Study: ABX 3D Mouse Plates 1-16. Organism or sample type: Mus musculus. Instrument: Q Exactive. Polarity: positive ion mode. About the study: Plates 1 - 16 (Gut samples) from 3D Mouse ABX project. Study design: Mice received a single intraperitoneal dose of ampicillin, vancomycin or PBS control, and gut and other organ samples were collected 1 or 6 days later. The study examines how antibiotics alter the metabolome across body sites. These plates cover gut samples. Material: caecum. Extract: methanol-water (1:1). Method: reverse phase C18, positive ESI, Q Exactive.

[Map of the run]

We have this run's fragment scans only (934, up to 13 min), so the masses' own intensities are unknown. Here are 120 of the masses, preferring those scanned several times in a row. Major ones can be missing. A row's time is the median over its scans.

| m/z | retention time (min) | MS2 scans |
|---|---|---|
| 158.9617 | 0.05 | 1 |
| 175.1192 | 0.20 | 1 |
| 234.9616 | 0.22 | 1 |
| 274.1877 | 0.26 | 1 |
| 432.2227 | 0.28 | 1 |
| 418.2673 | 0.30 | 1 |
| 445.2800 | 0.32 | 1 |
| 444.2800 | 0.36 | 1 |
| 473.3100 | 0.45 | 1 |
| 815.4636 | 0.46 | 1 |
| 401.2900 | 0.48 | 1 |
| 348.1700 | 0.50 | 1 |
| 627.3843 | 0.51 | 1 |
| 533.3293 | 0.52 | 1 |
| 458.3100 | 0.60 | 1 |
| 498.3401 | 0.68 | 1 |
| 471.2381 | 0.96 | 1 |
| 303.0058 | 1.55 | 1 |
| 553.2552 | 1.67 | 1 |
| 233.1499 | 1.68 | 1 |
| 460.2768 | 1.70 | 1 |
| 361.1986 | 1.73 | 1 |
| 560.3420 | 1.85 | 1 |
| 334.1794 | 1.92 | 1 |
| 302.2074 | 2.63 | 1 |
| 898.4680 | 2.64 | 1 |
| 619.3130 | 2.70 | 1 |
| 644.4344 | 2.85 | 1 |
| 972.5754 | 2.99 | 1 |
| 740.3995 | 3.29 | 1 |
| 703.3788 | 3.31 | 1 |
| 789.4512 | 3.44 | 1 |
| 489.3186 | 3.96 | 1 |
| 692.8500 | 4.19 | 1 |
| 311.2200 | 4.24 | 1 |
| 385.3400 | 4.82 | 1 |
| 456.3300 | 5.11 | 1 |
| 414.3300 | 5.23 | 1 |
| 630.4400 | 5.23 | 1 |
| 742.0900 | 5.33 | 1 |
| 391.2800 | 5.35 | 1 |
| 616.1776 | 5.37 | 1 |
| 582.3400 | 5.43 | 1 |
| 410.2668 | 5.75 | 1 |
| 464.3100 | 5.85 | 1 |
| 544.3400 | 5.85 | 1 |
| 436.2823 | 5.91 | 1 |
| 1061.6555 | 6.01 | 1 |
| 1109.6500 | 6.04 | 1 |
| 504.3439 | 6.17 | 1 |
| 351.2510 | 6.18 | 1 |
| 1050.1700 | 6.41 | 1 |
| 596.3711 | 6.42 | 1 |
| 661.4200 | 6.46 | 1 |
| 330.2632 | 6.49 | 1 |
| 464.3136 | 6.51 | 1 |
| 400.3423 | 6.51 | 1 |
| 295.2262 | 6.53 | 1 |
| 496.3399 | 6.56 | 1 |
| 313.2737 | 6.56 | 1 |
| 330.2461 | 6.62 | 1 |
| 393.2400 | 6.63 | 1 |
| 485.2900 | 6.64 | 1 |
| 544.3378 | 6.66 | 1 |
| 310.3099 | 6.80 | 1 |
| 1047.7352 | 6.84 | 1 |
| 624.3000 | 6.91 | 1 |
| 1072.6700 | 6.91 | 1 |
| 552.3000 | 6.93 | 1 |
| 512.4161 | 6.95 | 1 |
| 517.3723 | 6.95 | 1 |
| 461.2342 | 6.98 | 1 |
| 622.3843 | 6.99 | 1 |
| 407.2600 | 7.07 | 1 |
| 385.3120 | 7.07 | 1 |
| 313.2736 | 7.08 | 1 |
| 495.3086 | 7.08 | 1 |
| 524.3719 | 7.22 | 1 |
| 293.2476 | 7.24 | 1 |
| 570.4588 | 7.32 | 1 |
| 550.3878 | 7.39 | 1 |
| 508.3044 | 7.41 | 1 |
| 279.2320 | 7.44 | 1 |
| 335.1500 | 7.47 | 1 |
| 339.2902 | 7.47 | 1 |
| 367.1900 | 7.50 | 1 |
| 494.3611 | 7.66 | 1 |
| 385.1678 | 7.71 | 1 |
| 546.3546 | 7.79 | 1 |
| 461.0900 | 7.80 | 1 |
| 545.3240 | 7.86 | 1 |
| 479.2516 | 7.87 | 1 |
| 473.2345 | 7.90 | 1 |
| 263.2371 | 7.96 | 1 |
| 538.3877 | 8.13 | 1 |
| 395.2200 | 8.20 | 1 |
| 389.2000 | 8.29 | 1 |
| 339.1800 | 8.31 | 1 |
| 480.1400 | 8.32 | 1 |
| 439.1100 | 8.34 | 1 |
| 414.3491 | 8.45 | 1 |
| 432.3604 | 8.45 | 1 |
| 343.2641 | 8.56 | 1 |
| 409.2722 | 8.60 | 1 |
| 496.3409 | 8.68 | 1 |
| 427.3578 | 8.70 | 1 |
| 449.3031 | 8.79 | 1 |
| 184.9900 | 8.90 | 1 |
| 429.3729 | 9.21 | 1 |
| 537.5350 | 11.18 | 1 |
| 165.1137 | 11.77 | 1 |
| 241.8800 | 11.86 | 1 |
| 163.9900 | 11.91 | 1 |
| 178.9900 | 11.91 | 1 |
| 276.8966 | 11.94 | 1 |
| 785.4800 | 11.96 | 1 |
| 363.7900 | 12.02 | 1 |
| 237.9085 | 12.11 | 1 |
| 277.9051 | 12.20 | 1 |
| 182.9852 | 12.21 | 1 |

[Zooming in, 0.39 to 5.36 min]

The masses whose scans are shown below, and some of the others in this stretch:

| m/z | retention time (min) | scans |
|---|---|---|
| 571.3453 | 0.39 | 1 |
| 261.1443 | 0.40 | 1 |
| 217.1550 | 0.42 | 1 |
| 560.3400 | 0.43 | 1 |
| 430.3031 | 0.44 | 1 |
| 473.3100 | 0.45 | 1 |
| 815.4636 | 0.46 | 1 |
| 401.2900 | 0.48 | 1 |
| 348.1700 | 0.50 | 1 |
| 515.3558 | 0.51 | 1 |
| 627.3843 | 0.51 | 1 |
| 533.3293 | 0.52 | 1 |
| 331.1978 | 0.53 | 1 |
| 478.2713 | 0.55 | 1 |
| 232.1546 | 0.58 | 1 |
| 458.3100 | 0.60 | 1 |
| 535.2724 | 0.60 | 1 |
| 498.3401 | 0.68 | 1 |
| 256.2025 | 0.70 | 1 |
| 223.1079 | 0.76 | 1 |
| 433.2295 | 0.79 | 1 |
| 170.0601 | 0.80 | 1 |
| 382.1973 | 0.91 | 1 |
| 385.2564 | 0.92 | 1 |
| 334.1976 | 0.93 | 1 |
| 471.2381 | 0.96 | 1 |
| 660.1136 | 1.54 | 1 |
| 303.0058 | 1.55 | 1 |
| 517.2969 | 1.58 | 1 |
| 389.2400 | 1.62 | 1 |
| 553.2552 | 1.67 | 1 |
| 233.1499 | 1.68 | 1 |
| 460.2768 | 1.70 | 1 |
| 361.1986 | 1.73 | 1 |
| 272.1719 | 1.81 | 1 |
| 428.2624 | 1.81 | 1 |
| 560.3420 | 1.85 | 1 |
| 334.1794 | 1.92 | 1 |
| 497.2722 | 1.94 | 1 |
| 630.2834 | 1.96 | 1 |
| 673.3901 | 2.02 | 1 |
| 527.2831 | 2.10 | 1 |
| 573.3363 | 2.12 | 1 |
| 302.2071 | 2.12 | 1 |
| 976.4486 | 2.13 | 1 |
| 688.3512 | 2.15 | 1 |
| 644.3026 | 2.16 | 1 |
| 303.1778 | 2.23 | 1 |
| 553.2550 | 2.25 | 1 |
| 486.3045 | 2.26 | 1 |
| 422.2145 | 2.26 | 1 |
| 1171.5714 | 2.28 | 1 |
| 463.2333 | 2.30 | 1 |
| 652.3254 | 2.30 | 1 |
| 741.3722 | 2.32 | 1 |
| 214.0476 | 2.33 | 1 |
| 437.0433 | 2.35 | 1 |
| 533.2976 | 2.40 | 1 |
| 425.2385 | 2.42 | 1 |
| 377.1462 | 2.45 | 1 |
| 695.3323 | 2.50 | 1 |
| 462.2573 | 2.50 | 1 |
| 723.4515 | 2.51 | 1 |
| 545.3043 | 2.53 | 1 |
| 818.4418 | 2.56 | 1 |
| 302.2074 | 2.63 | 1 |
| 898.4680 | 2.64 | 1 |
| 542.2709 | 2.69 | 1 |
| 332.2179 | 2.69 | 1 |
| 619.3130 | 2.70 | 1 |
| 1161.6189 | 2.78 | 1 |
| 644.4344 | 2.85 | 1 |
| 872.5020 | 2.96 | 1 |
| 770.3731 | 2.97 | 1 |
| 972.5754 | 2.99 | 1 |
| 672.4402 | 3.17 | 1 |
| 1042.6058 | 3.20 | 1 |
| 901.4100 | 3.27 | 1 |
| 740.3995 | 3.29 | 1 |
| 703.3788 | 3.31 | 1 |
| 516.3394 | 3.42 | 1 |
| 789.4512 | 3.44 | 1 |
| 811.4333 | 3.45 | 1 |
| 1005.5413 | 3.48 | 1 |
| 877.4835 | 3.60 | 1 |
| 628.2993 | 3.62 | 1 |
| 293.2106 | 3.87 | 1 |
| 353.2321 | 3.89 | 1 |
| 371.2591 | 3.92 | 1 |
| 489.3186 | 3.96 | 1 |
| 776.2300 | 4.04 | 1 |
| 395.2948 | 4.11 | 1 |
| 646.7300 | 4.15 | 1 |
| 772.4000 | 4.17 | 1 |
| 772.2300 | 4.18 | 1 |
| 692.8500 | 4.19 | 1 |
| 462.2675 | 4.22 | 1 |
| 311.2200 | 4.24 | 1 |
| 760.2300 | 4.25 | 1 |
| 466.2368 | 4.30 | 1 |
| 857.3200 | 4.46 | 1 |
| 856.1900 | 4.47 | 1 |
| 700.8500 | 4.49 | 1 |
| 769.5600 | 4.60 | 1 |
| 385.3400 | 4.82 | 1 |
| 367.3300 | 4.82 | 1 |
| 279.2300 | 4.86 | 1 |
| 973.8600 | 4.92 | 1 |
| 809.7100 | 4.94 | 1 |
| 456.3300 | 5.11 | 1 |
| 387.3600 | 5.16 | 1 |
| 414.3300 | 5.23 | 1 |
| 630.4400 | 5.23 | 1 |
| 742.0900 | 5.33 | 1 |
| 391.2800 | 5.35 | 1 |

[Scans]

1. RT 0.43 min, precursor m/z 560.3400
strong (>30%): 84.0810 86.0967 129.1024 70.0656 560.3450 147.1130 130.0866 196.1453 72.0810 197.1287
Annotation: Ion C24H46N7O8+, likely [M+H]+ of C24H45N7O8; structure open. Confidence 0.75.
Assigned peaks:
- 70.0656: C4H8N+
- 72.0810: C4H10N+
- 84.0810: C5H10N+
- 86.0967: C5H12N+
- 129.1024: C6H13N2O+
- 130.0866: C6H12NO2+
- 147.1130: C6H15N2O2+
- 196.1453: C10H18N3O+
- 197.1287: C10H17N2O2+
- 560.3450: C24H46N7O8+ precursor

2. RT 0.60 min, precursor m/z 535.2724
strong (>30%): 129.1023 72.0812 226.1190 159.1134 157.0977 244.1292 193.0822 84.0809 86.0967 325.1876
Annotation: Ion C21H39N6O10+, likely [M+H]+ of C21H38N6O10; structure open. Confidence 0.94. Likely class: Polypeptides.
Assigned peaks:
- 72.0812: C4H10N+
- 84.0809: C5H10N+
- 86.0967: C5H12N+
- 129.1023: C6H13N2O+
- 157.0977: C7H13N2O2+
- 159.1134: C7H15N2O2+
- 193.0822: C6H13N2O5+
- 226.1190: C10H16N3O3+
- 244.1292: C10H18N3O4+

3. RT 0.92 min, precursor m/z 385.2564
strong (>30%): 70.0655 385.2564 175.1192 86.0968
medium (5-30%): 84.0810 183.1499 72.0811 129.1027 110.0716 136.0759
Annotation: Ion C17H33N6O4+, likely [M+H]+ of C17H32N6O4; structure open. Confidence 0.90.
Assigned peaks:
- 70.0655: C4H8N+
- 72.0811: C4H10N+
- 84.0810: C5H10N+
- 86.0968: C5H12N+
- 110.0716: C5H8N3+
- 129.1027: C6H13N2O+
- 136.0759: C8H10NO+
- 175.1192: C6H15N4O2+
- 183.1499: C10H19N2O+
- 385.2564: C17H33N6O4+ precursor

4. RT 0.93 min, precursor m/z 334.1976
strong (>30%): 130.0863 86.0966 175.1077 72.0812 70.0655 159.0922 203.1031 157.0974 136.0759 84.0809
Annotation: Composition C14H28N3O6+; not identified further. Confidence 0.98.
Assigned peaks:
- 70.0655: C4H8N+
- 72.0812: C4H10N+
- 84.0809: C5H10N+
- 86.0966: C5H12N+
- 130.0863: C6H12NO2+
- 136.0759: C8H10NO+
- 157.0974: C7H13N2O2+
- 159.0922: C10H11N2+
- 175.1077: C7H15N2O3+
- 203.1031: C8H15N2O4+

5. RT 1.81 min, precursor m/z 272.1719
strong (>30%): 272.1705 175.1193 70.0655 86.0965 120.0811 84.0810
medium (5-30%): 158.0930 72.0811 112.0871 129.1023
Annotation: Formula candidates: C11H22N5O3+ 0.76. The first would be C11H21N5O3 as [M+H]+. If C11H22N5O3+: assigned product ions: 175.1193 C6H15N4O2+, 158.0930 C6H12N3O2+, 129.1023 C6H13N2O+, 120.0811 C8H10N+, 112.0871 C5H10N3+, 86.0965 C5H12N+, 84.0810 C5H10N+, 72.0811 C4H10N+, 70.0655 C4H8N+. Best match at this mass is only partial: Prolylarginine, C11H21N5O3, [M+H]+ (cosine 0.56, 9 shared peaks).

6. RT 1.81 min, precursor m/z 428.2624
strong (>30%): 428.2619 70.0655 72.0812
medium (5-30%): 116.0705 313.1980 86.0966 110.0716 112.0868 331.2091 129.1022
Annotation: Ion C18H34N7O5+, likely [M+H]+ of C18H33N7O5; structure open. Confidence 0.81.
Assigned peaks:
- 70.0655: C4H8N+
- 72.0812: C4H10N+
- 86.0966: C5H12N+
- 110.0716: C5H8N3+
- 112.0868: C5H10N3+
- 116.0705: C5H10NO2+
- 129.1022: C6H13N2O+
- 313.1980: C13H25N6O3+
- 331.2091: C13H27N6O4+ (C5H7NO lost)
- 428.2619: C18H34N7O5+ precursor
Structure candidates for C18H33N7O5 [M+H]+, most likely first:
- CC(C)C(N)C(=O)NCC(=O)NC(CCCNC(=N)N)C(=O)N1CCCC1C(=O)O (in silico): 0.10
- other: 0.90

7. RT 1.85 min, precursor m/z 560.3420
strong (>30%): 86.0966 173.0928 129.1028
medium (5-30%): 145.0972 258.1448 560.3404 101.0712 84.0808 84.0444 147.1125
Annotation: Ion C24H46N7O8+, likely [M+H]+ of C24H45N7O8; structure open. Confidence 0.89.
Assigned peaks:
- 84.0444: C4H6NO+
- 84.0808: C5H10N+
- 86.0966: C5H12N+
- 101.0712: C4H9N2O+
- 129.1028: C6H13N2O+
- 145.0972: C6H13N2O2+
- 147.1125: C6H15N2O2+
- 173.0928: C7H13N2O3+
- 258.1448: C11H20N3O4+
- 560.3404: C24H46N7O8+ precursor

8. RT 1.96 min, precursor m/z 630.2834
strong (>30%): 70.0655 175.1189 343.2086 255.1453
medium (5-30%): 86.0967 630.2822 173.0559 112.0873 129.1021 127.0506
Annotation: Ion C24H40N9O11+, likely [M+H]+ of C24H39N9O11; structure open. A better scan would help confirm this. Confidence 0.75.
Assigned peaks:
- 70.0655: C4H8N+
- 86.0967: C5H12N+
- 112.0873: C5H10N3+
- 127.0506: C5H7N2O2+
- 129.1021: C6H13N2O+
- 173.0559: C6H9N2O4+
- 175.1189: C6H15N4O2+
- 630.2822: C24H40N9O11+ precursor

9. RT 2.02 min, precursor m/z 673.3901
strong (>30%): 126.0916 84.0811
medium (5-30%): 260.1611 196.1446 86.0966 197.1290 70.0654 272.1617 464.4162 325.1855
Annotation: Ion C32H54N6NaO8+, likely [2M+Na]+ of C16H27N3O4; structure open. This ion alone may not settle the call. Confidence 0.71.
Assigned peaks:
- 70.0654: C4H8N+
- 84.0811: C5H10N+
- 86.0966: C5H12N+
- 126.0916: C7H12NO+
- 196.1446: C10H18N3O+
- 197.1290: C10H17N2O2+
- 260.1611: C11H22N3O4+

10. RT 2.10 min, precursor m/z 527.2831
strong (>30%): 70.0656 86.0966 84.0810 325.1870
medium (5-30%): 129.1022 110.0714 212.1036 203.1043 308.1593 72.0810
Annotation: Ion formula probably C23H39N6O8+. A better scan would help confirm this. Confidence 0.76.
Assigned peaks:
- 70.0656: C4H8N+
- 72.0810: C4H10N+
- 84.0810: C5H10N+
- 86.0966: C5H12N+
- 110.0714: C5H8N3+
- 129.1022: C6H13N2O+
- 203.1043: C9H11N6+
- 212.1036: C9H14N3O3+

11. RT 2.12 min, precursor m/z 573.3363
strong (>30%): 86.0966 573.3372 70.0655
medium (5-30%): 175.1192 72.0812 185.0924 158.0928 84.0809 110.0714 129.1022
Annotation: Ion formula probably C24H45N8O8+. Confidence 0.64.
Assigned peaks:
- 70.0655: C4H8N+
- 72.0812: C4H10N+
- 84.0809: C5H10N+
- 86.0966: C5H12N+
- 110.0714: C5H8N3+
- 129.1022: C6H13N2O+
- 158.0928: C6H12N3O2+
- 175.1192: C6H15N4O2+
- 185.0924: C8H13N2O3+
- 573.3372: C24H45N8O8+ precursor

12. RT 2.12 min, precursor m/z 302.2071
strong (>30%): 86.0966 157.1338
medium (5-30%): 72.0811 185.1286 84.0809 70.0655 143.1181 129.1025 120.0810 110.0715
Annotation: [M+H]+ of C14H27N3O4; a weak lead is Ala-Ile-Val, CCC(C)C(NC(=O)C(C)N)C(=O)NC(C(=O)O)C(C)C or something close to it. Confidence 0.55.
Assigned peaks:
- 70.0655: C4H8N+
- 72.0811: C4H10N+
- 84.0809: C5H10N+
- 86.0966: C5H12N+
- 110.0715: C5H8N3+
- 120.0810: C8H10N+
- 129.1025: C6H13N2O+
- 143.1181: C7H15N2O+
- 157.1338: C8H17N2O+
- 185.1286: C9H17N2O2+

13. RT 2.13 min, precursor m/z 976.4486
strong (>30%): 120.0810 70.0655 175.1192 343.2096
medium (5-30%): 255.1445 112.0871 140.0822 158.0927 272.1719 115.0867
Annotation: [M+H]+ of C41H61N13O15; a weak lead is CC(N)C(=O)NCC(=O)NC(Cc1ccccc1)C(=O)NC(C)C(=O)NCC(=O)NC(CC(=O)O)C(=O)NC(CC(=O)O)C(=O)NC(C)C(=O)N1CCCC1C(=O)NC(CCCN=C(N)N)C(=O)O or something close to it. Confidence 0.51.
Assigned peaks:
- 70.0655: C4H8N+
- 112.0871: C5H10N3+
- 115.0867: C5H11N2O+
- 120.0810: C8H10N+
- 140.0822: C6H10N3O+
- 158.0927: C6H12N3O2+
- 175.1192: C6H15N4O2+
- 272.1719: C11H22N5O3+
Structure candidates for C41H61N13O15 [M+H]+, most likely first:
- CC(N)C(=O)NCC(=O)NC(Cc1ccccc1)C(=O)NC(C)C(=O)NCC(=O)NC(CC(=O)O)C(=O)NC(CC(=O)O)C(=O)NC(C)C(=O)N1CCCC1C(=O)NC(CCCN=C(N)N)C(=O)O: 0.29
- other: 0.71

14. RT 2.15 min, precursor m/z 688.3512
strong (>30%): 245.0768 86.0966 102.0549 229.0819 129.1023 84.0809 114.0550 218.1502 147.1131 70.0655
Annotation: Ion formula probably C29H50N7O12+. Confidence 0.62.
Assigned peaks:
- 70.0655: C4H8N+
- 84.0809: C5H10N+
- 86.0966: C5H12N+
- 102.0549: C4H8NO2+
- 114.0550: C5H8NO2+
- 129.1023: C6H13N2O+
- 147.1131: C6H15N2O2+
- 218.1502: C9H20N3O3+
- 229.0819: C9H13N2O5+
- 245.0768: C9H13N2O6+

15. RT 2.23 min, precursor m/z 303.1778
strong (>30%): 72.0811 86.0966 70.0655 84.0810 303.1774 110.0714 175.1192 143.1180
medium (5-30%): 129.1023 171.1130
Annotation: Ion formula probably C11H23N6O4+. Confidence 0.55.
Assigned peaks:
- 70.0655: C4H8N+
- 72.0811: C4H10N+
- 84.0810: C5H10N+
- 86.0966: C5H12N+
- 110.0714: C5H8N3+
- 129.1023: C6H13N2O+
- 143.1180: C7H15N2O+
- 171.1130: C8H15N2O2+
- 175.1192: C6H15N4O2+
- 303.1774: C11H23N6O4+ precursor

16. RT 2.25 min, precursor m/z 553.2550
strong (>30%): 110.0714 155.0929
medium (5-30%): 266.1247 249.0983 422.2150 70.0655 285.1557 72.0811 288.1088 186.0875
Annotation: Ion formula probably C23H37N8O6S+. Confidence 0.83.
Assigned peaks:
- 70.0655: C4H8N+
- 72.0811: C4H10N+
- 110.0714: C5H8N3+
- 155.0929: C6H11N4O+
- 186.0875: C7H12N3O3+
- 249.0983: C11H13N4O3+
- 266.1247: C11H16N5O3+
- 285.1557: C12H21N4O4+
- 422.2150: C18H28N7O5+

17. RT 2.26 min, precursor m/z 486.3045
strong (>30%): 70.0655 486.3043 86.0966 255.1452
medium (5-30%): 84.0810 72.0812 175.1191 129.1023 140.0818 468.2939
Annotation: Ion C21H40N7O6+, likely [M+H]+ of C21H39N7O6; structure open. Confidence 0.98. Likely class: Polypeptides.
Assigned peaks:
- 70.0655: C4H8N+
- 72.0812: C4H10N+
- 84.0810: C5H10N+
- 86.0966: C5H12N+
- 129.1023: C6H13N2O+
- 140.0818: C6H10N3O+
- 175.1191: C6H15N4O2+
- 255.1452: C11H19N4O3+
- 468.2939: C21H38N7O5+ (H2O lost)
- 486.3043: C21H40N7O6+ precursor

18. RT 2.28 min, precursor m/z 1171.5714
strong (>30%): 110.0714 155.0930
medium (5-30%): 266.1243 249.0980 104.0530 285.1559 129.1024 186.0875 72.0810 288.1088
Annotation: Low-mass fragments fit 155.0930 C6H11N4O+, 129.1024 C6H13N2O+, 110.0714 C5H8N3+, 72.0810 C4H10N+.

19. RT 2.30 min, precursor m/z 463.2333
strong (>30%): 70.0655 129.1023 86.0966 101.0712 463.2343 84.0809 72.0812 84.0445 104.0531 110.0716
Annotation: Low-mass fragments fit 129.1023 C6H13N2O+, 110.0716 C5H8N3+, 101.0712 C4H9N2O+, 86.0966 C5H12N+, 84.0809 C5H10N+, 84.0445 C4H6NO+, 72.0812 C4H10N+, 70.0655 C4H8N+. Formula candidates: C18H35N6O6S+ 0.21.

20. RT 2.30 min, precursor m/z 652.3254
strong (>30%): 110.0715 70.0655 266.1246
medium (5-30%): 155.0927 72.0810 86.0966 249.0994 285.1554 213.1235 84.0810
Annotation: Low-mass fragments fit 155.0927 C6H11N4O+, 110.0715 C5H8N3+, 86.0966 C5H12N+, 84.0810 C5H10N+, 72.0810 C4H10N+, 70.0655 C4H8N+.

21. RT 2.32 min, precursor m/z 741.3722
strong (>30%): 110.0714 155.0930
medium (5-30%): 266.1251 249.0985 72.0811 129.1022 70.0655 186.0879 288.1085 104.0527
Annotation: Ion C31H53N10O9S+, likely [M+H]+ of C31H52N10O9S; structure open. Confidence 0.80. Likely class: Carboxylic acids and derivatives.
Assigned peaks:
- 70.0655: C4H8N+
- 72.0811: C4H10N+
- 104.0527: C4H10NS+
- 110.0714: C5H8N3+
- 129.1022: C6H13N2O+
- 155.0930: C6H11N4O+
- 186.0879: C7H12N3O3+
- 266.1251: C11H16N5O3+

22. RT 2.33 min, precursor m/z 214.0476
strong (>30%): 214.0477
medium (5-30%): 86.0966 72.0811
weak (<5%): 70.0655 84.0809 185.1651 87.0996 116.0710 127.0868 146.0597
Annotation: Ion formula probably C10H9NNaO3+. The call may need more than this one scan.

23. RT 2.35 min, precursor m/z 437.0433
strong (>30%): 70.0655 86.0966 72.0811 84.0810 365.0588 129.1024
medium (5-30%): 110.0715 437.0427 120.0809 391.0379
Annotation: Neutral losses: CH2O2 to 391.0379. Low-mass fragments fit 129.1024 C6H13N2O+, 120.0809 C8H10N+, 110.0715 C5H8N3+, 86.0966 C5H12N+, 84.0810 C5H10N+, 72.0811 C4H10N+, 70.0655 C4H8N+. Formula candidates: C13H17N4O9S2+ 0.24.

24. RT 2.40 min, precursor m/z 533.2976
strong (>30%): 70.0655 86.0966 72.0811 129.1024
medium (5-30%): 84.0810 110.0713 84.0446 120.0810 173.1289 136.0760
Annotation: Low-mass fragments fit 173.1289 C8H17N2O2+, 136.0760 C8H10NO+, 129.1024 C6H13N2O+, 120.0810 C8H10N+, 110.0713 C5H8N3+, 86.0966 C5H12N+, 84.0810 C5H10N+, 84.0446 C4H6NO+, 72.0811 C4H10N+, 70.0655 C4H8N+. Formula candidates: C27H41N4O7+ 0.17.

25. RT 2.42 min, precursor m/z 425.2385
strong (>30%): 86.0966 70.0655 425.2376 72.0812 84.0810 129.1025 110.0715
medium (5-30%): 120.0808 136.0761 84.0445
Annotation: Ion formula probably C18H34N4NaO6+. Confidence 0.53.
Assigned peaks:
- 70.0655: C4H8N+
- 72.0812: C4H10N+
- 84.0445: C4H6NO+
- 84.0810: C5H10N+
- 86.0966: C5H12N+
- 110.0715: C5H8N3+
- 120.0808: C8H10N+
- 129.1025: C6H13N2O+
- 136.0761: C8H10NO+
- 425.2376: C18H34N4NaO6+ precursor

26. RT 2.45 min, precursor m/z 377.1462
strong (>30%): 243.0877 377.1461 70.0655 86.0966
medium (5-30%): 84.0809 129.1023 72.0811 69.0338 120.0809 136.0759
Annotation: Likely Riboflavin, Cc1cc2nc3c(=O)[nH]c(=O)nc-3n(CC(O)C(O)C(O)CO)c2cc1C (C17H20N4O6, [M+H]+). Confidence 0.87. Likely class: Pteridines and derivatives.
Assigned peaks:
- 69.0338: C4H5O+
- 70.0655: C4H8N+
- 72.0811: C4H10N+
- 84.0809: C5H10N+
- 86.0966: C5H12N+
- 120.0809: C8H10N+
- 129.1023: C6H13N2O+
- 136.0759: C8H10NO+
- 377.1461: C17H21N4O6+ precursor
Structure candidates for C17H20N4O6 [M+H]+, most likely first:
- Riboflavin, Cc1cc2nc3c(=O)[nH]c(=O)nc-3n(CC(O)C(O)C(O)CO)c2cc1C: 0.87
- other: 0.13

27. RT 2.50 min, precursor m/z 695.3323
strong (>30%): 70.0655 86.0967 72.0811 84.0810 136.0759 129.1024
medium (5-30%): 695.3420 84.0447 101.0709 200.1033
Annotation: Ion formula probably C28H48N8NaO11+. This ion alone may not settle the call. Confidence 0.58.
Assigned peaks:
- 70.0655: C4H8N+
- 72.0811: C4H10N+
- 84.0447: C4H6NO+
- 84.0810: C5H10N+
- 86.0967: C5H12N+
- 101.0709: C4H9N2O+
- 129.1024: C6H13N2O+
- 136.0759: C8H10NO+
- 200.1033: C8H14N3O3+
- 695.3420: C28H48N8NaO11+ precursor

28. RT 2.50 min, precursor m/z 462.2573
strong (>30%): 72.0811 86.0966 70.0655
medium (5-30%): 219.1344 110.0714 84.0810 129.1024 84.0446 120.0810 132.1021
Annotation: Low-mass fragments fit 132.1021 C6H14NO2+, 129.1024 C6H13N2O+, 120.0810 C8H10N+, 110.0714 C5H8N3+, 86.0966 C5H12N+, 84.0810 C5H10N+, 84.0446 C4H6NO+, 72.0811 C4H10N+, 70.0655 C4H8N+.

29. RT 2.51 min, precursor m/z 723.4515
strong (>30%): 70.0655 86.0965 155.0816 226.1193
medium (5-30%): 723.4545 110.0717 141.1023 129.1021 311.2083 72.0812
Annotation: Ion formula probably C33H59N10O8+. Confidence 0.67.
Assigned peaks:
- 70.0655: C4H8N+
- 72.0812: C4H10N+
- 86.0965: C5H12N+
- 110.0717: C5H8N3+
- 129.1021: C6H13N2O+
- 141.1023: C7H13N2O+
- 155.0816: C7H11N2O2+
- 226.1193: C10H16N3O3+
- 723.4545: C33H59N10O8+ precursor

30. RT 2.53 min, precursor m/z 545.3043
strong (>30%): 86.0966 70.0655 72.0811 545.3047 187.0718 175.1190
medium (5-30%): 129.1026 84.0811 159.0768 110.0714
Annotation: Ion C22H41N8O8+, likely [M+H]+ of C22H40N8O8; structure open. Confidence 0.72.
Assigned peaks:
- 70.0655: C4H8N+
- 72.0811: C4H10N+
- 84.0811: C5H10N+
- 86.0966: C5H12N+
- 110.0714: C5H8N3+
- 129.1026: C6H13N2O+
- 159.0768: C6H11N2O3+
- 175.1190: C6H15N4O2+
- 187.0718: C7H11N2O4+
- 545.3047: C22H41N8O8+ precursor

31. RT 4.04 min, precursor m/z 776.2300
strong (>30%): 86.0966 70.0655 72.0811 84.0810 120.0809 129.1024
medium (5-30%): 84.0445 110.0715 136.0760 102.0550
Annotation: Low-mass fragments fit 136.0760 C8H10NO+, 129.1024 C6H13N2O+, 120.0809 C8H10N+, 110.0715 C5H8N3+, 102.0550 C4H8NO2+, 86.0966 C5H12N+, 84.0810 C5H10N+, 84.0445 C4H6NO+, 72.0811 C4H10N+, 70.0655 C4H8N+.

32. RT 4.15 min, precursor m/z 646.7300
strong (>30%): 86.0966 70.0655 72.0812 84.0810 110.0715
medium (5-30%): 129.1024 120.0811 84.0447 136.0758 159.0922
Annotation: Low-mass fragments fit 159.0922 C10H11N2+, 136.0758 C8H10NO+, 129.1024 C6H13N2O+, 120.0811 C8H10N+, 110.0715 C5H8N3+, 86.0966 C5H12N+, 84.0810 C5H10N+, 84.0447 C4H6NO+, 72.0812 C4H10N+, 70.0655 C4H8N+.

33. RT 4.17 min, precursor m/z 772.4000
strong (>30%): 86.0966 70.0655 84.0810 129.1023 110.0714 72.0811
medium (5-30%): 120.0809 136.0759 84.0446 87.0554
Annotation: Low-mass fragments fit 136.0759 C8H10NO+, 129.1023 C6H13N2O+, 120.0809 C8H10N+, 110.0714 C5H8N3+, 87.0554 C3H7N2O+, 86.0966 C5H12N+, 84.0810 C5H10N+, 84.0446 C4H6NO+, 72.0811 C4H10N+, 70.0655 C4H8N+.

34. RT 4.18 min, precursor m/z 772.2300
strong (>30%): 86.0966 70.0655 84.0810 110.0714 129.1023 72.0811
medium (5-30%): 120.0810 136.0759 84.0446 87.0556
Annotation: Low-mass fragments fit 136.0759 C8H10NO+, 129.1023 C6H13N2O+, 120.0810 C8H10N+, 110.0714 C5H8N3+, 87.0556 C3H7N2O+, 86.0966 C5H12N+, 84.0810 C5H10N+, 84.0446 C4H6NO+, 72.0811 C4H10N+, 70.0655 C4H8N+.

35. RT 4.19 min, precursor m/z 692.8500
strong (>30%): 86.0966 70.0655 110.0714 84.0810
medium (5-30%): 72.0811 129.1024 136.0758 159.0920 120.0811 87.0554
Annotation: Low-mass fragments fit 159.0920 C10H11N2+, 136.0758 C8H10NO+, 129.1024 C6H13N2O+, 120.0811 C8H10N+, 110.0714 C5H8N3+, 87.0554 C3H7N2O+, 86.0966 C5H12N+, 84.0810 C5H10N+, 72.0811 C4H10N+, 70.0655 C4H8N+.

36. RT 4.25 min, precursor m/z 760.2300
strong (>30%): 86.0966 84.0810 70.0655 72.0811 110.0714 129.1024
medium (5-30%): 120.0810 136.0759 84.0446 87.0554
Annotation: Low-mass fragments fit 136.0759 C8H10NO+, 129.1024 C6H13N2O+, 120.0810 C8H10N+, 110.0714 C5H8N3+, 87.0554 C3H7N2O+, 86.0966 C5H12N+, 84.0810 C5H10N+, 84.0446 C4H6NO+, 72.0811 C4H10N+, 70.0655 C4H8N+.

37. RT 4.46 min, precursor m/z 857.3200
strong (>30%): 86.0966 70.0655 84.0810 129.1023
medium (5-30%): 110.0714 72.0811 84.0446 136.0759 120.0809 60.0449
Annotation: Low-mass fragments fit 136.0759 C8H10NO+, 129.1023 C6H13N2O+, 120.0809 C8H10N+, 110.0714 C5H8N3+, 86.0966 C5H12N+, 84.0810 C5H10N+, 84.0446 C4H6NO+, 72.0811 C4H10N+, 70.0655 C4H8N+, 60.0449 C2H6NO+.

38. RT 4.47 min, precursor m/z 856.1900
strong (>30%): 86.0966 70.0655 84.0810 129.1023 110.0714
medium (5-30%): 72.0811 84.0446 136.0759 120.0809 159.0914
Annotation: Low-mass fragments fit 159.0914 C10H11N2+, 136.0759 C8H10NO+, 129.1023 C6H13N2O+, 120.0809 C8H10N+, 110.0714 C5H8N3+, 86.0966 C5H12N+, 84.0810 C5H10N+, 84.0446 C4H6NO+, 72.0811 C4H10N+, 70.0655 C4H8N+.

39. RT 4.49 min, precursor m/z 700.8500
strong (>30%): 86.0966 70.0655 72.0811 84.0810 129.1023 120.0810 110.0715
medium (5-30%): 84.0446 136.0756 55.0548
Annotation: Low-mass fragments fit 129.1023 C6H13N2O+, 120.0810 C8H10N+, 110.0715 C5H8N3+, 86.0966 C5H12N+, 84.0810 C5H10N+, 84.0446 C4H6NO+, 72.0811 C4H10N+, 70.0655 C4H8N+, 55.0548 C4H7+.

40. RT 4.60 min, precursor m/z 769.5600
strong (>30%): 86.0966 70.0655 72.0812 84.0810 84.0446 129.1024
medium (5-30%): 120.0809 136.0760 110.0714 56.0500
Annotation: Low-mass fragments fit 136.0760 C8H10NO+, 129.1024 C6H13N2O+, 120.0809 C8H10N+, 110.0714 C5H8N3+, 86.0966 C5H12N+, 84.0810 C5H10N+, 84.0446 C4H6NO+, 72.0812 C4H10N+, 70.0655 C4H8N+, 56.0500 C3H6N+.

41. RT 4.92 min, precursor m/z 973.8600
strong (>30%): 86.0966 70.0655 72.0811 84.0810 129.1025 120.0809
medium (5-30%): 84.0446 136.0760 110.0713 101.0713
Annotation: Low-mass fragments fit 136.0760 C8H10NO+, 129.1025 C6H13N2O+, 120.0809 C8H10N+, 110.0713 C5H8N3+, 101.0713 C4H9N2O+, 86.0966 C5H12N+, 84.0810 C5H10N+, 84.0446 C4H6NO+, 72.0811 C4H10N+, 70.0655 C4H8N+.

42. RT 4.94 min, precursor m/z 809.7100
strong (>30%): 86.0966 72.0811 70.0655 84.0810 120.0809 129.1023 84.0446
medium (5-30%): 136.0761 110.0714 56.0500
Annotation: Low-mass fragments fit 136.0761 C8H10NO+, 129.1023 C6H13N2O+, 120.0809 C8H10N+, 110.0714 C5H8N3+, 86.0966 C5H12N+, 84.0810 C5H10N+, 84.0446 C4H6NO+, 72.0811 C4H10N+, 70.0655 C4H8N+, 56.0500 C3H6N+.

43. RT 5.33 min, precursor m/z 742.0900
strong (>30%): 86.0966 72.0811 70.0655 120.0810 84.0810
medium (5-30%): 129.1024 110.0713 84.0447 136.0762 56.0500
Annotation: Low-mass fragments fit 136.0762 C8H10NO+, 129.1024 C6H13N2O+, 120.0810 C8H10N+, 110.0713 C5H8N3+, 86.0966 C5H12N+, 84.0810 C5H10N+, 84.0447 C4H6NO+, 72.0811 C4H10N+, 70.0655 C4H8N+, 56.0500 C3H6N+.

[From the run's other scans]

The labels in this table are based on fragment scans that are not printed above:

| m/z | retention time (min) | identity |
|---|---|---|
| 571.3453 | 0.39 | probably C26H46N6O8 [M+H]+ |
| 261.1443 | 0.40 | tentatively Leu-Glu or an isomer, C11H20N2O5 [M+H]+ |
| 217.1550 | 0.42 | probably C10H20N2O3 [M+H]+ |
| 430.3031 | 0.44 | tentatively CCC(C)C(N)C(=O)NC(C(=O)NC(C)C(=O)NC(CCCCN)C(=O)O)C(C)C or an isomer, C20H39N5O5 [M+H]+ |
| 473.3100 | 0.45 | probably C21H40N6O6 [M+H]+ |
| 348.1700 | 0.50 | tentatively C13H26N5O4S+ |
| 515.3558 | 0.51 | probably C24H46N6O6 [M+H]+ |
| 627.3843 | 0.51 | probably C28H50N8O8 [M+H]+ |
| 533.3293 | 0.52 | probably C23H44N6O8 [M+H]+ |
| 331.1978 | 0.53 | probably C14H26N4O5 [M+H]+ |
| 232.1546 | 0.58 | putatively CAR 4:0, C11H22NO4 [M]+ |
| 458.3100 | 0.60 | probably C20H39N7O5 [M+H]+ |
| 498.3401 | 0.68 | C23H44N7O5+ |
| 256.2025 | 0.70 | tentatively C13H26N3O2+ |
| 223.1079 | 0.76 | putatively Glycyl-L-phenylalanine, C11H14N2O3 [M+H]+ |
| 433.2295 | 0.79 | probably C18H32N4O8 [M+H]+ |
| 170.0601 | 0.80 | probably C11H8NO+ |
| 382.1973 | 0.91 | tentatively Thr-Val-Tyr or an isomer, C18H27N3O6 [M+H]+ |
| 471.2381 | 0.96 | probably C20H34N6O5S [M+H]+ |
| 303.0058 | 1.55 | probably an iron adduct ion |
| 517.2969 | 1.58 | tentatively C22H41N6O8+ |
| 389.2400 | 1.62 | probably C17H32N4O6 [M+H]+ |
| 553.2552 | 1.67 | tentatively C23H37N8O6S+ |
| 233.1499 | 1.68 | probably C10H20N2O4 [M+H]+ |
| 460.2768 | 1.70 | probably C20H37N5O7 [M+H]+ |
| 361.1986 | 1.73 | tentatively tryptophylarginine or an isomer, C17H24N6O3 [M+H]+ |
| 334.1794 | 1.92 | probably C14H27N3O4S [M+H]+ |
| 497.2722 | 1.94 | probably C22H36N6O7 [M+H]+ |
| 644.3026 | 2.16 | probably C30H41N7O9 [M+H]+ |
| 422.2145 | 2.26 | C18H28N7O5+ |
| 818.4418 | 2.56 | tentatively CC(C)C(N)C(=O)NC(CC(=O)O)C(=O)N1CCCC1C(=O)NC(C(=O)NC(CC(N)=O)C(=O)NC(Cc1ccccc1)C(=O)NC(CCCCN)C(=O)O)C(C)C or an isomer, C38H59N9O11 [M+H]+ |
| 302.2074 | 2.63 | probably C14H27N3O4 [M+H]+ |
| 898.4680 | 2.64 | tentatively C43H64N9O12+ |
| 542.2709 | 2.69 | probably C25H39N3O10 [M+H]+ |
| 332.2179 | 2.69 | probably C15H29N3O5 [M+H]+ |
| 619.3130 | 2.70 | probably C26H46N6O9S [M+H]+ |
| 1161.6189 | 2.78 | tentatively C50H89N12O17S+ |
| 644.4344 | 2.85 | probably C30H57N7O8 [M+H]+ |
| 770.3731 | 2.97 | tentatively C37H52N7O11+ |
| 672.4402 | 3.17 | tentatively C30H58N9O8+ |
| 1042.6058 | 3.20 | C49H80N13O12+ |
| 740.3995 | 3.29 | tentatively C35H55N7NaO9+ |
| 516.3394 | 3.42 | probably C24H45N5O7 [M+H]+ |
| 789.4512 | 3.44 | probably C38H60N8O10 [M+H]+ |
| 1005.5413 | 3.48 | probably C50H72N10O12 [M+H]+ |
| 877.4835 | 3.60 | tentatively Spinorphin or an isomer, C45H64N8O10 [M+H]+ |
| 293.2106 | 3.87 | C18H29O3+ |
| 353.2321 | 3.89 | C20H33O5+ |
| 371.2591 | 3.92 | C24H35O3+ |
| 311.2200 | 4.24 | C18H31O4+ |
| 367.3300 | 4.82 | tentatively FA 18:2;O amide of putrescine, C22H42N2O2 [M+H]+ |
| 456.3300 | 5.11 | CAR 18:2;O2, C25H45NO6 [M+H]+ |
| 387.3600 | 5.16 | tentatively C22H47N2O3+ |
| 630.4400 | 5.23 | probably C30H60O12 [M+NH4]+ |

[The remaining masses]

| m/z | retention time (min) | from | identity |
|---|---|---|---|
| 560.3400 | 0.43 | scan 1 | probably C24H45N7O8 [M+H]+ |
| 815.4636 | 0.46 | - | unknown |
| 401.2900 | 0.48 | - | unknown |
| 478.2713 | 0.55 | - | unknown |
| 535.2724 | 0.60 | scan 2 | probably C21H38N6O10 [M+H]+ |
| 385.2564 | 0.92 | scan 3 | probably C17H32N6O4 [M+H]+ |
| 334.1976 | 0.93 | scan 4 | C14H28N3O6+ |
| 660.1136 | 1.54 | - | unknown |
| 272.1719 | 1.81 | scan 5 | unknown |
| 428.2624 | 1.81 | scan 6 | probably C18H33N7O5 [M+H]+ |
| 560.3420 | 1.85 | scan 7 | probably C24H45N7O8 [M+H]+ |
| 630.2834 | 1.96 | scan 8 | probably C24H39N9O11 [M+H]+ |
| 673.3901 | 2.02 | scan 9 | probably C16H27N3O4 [2M+Na]+ |
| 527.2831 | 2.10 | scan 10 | tentatively C23H39N6O8+ |
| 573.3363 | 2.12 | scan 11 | tentatively C24H45N8O8+ |
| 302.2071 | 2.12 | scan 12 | tentatively Ala-Ile-Val or an isomer, C14H27N3O4 [M+H]+ |
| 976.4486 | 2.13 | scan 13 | tentatively CC(N)C(=O)NCC(=O)NC(Cc1ccccc1)C(=O)NC(C)C(=O)NCC(=O)NC(CC(=O)O)C(=O)NC(CC(=O)O)C(=O)NC(C)C(=O)N1CCCC1C(=O)NC(CCCN=C(N)N)C(=O)O or an isomer, C41H61N13O15 [M+H]+ |
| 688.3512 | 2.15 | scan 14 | tentatively C29H50N7O12+ |
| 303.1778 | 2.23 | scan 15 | tentatively C11H23N6O4+ |
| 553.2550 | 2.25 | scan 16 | tentatively C23H37N8O6S+ |
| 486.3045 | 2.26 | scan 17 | probably C21H39N7O6 [M+H]+ |
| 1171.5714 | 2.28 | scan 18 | unknown |
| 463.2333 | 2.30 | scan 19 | unknown |
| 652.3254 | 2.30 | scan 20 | unknown |
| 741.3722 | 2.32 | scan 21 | probably C31H52N10O9S [M+H]+ |
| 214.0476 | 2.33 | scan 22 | tentatively C10H9NNaO3+ |
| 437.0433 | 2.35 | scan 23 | unknown |
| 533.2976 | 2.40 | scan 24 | unknown |
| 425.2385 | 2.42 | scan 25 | tentatively C18H34N4NaO6+ |
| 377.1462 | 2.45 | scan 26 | likely Riboflavin, C17H20N4O6 [M+H]+ |
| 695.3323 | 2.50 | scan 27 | tentatively C28H48N8NaO11+ |
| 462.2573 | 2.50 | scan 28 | unknown |
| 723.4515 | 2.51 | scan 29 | tentatively C33H59N10O8+ |
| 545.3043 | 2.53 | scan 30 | probably C22H40N8O8 [M+H]+ |
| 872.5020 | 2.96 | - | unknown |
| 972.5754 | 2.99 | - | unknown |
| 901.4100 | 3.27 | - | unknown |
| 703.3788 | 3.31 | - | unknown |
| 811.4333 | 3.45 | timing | probably [M+Na]+ of the molecule that gives 789.4512 (C38H60N8O10) |
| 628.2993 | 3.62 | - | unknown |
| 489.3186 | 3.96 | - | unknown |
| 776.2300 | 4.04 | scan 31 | unknown |
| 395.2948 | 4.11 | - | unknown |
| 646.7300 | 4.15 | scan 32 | unknown |
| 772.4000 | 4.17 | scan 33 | unknown |
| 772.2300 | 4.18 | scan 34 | unknown |
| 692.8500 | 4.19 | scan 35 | unknown |
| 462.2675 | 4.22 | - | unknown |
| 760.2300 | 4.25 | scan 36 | unknown |
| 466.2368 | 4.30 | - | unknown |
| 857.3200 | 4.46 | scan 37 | unknown |
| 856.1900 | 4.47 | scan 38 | unknown |
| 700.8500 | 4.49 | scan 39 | unknown |
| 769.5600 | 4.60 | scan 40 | unknown |
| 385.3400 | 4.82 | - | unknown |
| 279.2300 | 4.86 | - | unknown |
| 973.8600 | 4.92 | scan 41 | unknown |
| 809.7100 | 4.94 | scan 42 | unknown |
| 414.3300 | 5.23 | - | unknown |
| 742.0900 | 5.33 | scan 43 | unknown |
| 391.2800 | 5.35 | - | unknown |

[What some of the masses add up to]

- At 3.44 min, 2 masses probably come from one molecule, C38H60N8O10: 789.4512 [M+H]+ and 811.4333 [M+Na]+.